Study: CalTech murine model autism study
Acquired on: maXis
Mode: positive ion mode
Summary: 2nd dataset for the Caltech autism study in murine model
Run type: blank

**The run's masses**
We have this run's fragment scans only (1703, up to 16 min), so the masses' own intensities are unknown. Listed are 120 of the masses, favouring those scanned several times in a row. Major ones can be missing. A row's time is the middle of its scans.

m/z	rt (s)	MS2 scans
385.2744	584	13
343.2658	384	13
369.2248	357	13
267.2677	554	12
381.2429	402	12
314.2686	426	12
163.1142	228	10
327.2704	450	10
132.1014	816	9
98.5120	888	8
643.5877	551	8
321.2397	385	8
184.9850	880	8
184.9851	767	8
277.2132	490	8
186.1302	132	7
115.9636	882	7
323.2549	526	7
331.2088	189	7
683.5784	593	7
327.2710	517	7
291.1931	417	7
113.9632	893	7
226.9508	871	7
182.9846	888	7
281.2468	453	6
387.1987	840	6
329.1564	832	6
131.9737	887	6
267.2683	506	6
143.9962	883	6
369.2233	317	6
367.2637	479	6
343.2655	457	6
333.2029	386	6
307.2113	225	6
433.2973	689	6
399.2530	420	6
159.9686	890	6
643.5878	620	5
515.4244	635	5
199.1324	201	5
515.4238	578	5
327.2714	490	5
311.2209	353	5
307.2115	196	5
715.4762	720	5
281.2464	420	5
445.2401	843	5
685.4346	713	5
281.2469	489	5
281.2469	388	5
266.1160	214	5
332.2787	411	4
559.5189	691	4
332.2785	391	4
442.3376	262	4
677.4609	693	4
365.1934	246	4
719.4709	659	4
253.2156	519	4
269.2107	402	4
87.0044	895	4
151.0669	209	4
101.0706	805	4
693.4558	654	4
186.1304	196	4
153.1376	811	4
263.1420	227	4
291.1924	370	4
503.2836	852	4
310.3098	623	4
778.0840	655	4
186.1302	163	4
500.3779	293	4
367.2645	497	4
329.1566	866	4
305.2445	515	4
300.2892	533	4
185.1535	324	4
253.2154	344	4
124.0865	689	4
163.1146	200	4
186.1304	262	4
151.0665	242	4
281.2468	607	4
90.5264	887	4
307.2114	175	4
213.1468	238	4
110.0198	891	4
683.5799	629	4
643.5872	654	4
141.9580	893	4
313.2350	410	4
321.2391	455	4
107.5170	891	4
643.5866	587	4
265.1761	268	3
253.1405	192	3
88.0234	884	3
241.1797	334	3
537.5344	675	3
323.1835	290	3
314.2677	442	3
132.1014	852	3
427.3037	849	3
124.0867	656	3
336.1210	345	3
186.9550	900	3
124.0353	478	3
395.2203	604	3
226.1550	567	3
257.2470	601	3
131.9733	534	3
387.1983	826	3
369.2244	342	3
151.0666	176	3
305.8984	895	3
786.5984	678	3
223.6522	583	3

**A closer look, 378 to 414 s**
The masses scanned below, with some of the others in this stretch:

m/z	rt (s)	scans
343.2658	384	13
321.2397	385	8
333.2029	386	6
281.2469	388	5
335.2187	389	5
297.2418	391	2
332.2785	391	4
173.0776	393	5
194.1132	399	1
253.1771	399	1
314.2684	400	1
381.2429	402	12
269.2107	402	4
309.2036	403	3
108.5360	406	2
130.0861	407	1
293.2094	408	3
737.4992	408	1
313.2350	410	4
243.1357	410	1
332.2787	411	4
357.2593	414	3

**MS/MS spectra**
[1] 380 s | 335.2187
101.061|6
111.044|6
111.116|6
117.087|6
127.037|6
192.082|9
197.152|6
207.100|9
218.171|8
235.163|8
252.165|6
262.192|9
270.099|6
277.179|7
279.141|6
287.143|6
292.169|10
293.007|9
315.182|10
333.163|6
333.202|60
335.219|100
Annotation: Ion formula probably C20H31O4+. A better scan would help confirm this.

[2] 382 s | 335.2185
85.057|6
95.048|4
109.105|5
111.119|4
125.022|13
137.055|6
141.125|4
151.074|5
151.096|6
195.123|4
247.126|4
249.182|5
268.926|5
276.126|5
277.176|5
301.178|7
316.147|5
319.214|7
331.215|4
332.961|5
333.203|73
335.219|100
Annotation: C18H32NaO4+; most likely C18H32O4 as [M+Na]+. No structure assigned.

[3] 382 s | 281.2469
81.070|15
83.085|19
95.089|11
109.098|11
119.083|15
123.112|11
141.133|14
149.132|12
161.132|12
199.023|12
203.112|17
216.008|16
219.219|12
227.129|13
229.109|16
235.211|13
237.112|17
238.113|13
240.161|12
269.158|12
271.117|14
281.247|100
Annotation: Ion formula probably C18H33O2+. Much of the strong signal is not assigned to this ion.

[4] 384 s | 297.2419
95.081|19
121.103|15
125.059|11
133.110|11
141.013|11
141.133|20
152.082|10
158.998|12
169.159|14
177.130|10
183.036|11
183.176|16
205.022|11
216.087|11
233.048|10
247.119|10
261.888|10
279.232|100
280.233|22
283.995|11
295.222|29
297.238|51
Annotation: Neutral losses: H2O to 279.232. Candidate ion formulas, none certain: C18H33O3+ 0.70. The first would be C18H32O3 as [M+H]+. Under C18H33O3+: assigned ions: 279.232 C18H31O2+, 169.159 C11H21O+, 125.059 C7H9O2+.

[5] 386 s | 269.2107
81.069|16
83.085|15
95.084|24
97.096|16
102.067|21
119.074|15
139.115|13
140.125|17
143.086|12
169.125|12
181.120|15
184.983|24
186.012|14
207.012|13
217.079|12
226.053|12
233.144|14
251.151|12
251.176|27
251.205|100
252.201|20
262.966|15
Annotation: Fragments with one fitting formula: 83.085 C6H11+.

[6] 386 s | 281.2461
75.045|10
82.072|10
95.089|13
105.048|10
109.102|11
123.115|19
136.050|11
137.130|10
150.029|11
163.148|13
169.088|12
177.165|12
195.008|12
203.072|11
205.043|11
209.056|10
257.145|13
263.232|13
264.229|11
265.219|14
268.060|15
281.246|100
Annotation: Ion formula probably C18H33O2+.

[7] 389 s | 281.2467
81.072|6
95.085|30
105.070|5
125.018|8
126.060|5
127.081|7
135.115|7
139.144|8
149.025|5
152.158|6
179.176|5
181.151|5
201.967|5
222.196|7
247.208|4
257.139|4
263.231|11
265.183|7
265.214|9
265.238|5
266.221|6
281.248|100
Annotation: Ion formula C18H33O2+; adduct and structure open.

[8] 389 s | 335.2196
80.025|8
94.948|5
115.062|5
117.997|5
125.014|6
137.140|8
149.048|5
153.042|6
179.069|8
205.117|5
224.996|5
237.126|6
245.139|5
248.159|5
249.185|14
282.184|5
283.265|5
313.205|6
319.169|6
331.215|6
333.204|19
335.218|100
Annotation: Ion formula probably C18H32NaO4+. A better scan would help confirm this.

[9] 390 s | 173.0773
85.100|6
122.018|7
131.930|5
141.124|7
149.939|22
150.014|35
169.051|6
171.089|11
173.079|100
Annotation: Reads as inorganic or metal-containing ion. A better scan would help confirm this. (p = 0.66)

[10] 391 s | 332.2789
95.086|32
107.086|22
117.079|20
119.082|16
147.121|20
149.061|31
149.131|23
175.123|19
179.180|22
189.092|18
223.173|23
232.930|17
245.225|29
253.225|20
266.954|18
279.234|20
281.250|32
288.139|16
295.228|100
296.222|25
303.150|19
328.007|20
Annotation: Ion formula probably C18H38NO4+. This spectrum alone may not be enough to confirm it. Much of the strong signal is not assigned to this ion.

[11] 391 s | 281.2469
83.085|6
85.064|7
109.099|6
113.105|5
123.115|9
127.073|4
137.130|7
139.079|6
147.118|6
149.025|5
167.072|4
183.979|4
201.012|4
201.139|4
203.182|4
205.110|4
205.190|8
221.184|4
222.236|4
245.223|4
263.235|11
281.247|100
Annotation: Ion formula probably C18H33O2+.

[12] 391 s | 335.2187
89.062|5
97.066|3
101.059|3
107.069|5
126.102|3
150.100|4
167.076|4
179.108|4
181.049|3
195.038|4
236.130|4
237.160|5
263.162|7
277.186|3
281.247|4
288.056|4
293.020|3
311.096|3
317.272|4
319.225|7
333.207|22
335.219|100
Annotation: Ion formula probably C18H32NaO4+. A better scan would help confirm this.

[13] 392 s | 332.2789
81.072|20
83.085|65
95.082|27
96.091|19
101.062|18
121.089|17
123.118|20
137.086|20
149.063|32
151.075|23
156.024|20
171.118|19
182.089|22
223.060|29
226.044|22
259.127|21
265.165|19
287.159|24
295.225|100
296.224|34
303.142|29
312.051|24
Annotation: Ion formula probably C18H38NO4+. This spectrum alone may not be enough to confirm it. Much of the strong signal is not assigned to this ion.

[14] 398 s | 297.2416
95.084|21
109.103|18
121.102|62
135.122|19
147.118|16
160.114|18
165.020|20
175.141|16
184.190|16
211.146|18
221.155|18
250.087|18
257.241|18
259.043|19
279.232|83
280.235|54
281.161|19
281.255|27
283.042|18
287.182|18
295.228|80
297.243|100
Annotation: Ion formula C18H33O3+; adduct and structure open. Much of the strong signal is not assigned to this ion.

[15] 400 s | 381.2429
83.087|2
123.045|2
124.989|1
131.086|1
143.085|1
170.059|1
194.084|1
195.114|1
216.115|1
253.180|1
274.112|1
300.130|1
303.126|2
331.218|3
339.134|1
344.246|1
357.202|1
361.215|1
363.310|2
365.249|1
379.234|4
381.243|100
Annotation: Fragments with one fitting formula: 143.085 C11H11+, 131.086 C10H11+, 123.045 C7H7O2+.

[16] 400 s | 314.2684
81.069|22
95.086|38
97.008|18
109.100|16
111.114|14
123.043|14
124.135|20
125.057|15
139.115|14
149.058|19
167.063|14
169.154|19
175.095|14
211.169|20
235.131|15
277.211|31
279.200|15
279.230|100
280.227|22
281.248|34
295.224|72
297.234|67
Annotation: Ion formula C18H36NO3+; adduct and structure open. Much of the strong signal is not assigned to this ion.

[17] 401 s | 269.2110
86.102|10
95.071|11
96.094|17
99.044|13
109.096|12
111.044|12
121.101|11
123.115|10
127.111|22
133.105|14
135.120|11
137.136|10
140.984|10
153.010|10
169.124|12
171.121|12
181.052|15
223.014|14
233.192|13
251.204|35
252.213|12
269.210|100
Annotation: Ion formula probably C16H29O3+.

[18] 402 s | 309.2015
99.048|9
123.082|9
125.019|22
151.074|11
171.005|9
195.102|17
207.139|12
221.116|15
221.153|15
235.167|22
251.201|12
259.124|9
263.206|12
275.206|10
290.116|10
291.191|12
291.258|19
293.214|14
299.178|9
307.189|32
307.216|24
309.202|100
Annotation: Neutral losses: H2O to 291.191.

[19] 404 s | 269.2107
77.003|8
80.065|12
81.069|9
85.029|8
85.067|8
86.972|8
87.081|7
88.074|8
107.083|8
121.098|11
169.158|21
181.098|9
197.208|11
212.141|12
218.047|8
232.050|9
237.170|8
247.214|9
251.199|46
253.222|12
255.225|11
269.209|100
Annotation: Ion formula C16H29O3+; adduct and structure open.

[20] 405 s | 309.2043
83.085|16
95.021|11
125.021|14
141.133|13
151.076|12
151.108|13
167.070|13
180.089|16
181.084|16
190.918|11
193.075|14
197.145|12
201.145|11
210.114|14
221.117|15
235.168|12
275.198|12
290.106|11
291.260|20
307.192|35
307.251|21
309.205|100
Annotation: Ion formula probably C18H29O4+. This spectrum alone may not be enough to confirm it.

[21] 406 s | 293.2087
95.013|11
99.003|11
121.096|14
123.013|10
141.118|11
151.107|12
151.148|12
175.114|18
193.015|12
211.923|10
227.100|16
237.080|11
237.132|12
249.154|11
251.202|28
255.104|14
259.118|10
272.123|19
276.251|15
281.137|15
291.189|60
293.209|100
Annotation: Ion formula probably C18H29O3+. A better scan would help confirm this. Much of the strong signal is not assigned to this ion.

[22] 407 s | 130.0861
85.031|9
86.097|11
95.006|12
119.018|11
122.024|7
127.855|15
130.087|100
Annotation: Ion formula probably C6H12NO2+.

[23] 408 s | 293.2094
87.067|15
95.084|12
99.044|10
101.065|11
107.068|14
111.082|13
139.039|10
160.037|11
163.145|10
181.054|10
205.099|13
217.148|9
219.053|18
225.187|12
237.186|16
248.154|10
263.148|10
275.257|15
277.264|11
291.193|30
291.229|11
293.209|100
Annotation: Ion formula probably C18H29O3+. A better scan would help confirm this.

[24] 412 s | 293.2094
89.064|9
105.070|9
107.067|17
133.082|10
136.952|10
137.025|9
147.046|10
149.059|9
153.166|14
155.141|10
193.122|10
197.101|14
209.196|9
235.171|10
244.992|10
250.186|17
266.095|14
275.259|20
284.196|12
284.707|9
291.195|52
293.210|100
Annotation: Ion formula C18H29O3+; adduct and structure open. A better scan would help confirm this.

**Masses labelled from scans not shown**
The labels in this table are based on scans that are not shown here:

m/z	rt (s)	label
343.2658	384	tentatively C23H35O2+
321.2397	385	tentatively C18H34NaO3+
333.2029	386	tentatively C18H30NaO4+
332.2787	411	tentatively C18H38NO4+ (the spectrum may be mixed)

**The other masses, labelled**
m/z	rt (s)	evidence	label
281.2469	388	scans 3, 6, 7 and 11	tentatively C18H33O2+ (the spectrum may be mixed)
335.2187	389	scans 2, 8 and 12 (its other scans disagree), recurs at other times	probably C18H32O4 [M+Na]+ (perhaps background, or a peak's tail)
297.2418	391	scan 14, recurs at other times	probably C18H33O3+ (the spectrum may be mixed) (perhaps background, or a peak's tail)
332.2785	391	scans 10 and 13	tentatively C18H38NO4+ (the spectrum may be mixed)
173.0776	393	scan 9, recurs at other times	probably an inorganic or metal-containing ion (perhaps background, or a peak's tail)
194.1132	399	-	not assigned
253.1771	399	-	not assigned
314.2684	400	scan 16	probably C18H36NO3+ (the spectrum may be mixed)
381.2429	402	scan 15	not assigned
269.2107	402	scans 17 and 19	tentatively C16H29O3+
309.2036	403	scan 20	tentatively C18H29O4+
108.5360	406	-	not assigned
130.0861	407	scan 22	tentatively C6H12NO2+
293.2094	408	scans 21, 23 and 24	tentatively C18H29O3+ (the spectrum may be mixed)
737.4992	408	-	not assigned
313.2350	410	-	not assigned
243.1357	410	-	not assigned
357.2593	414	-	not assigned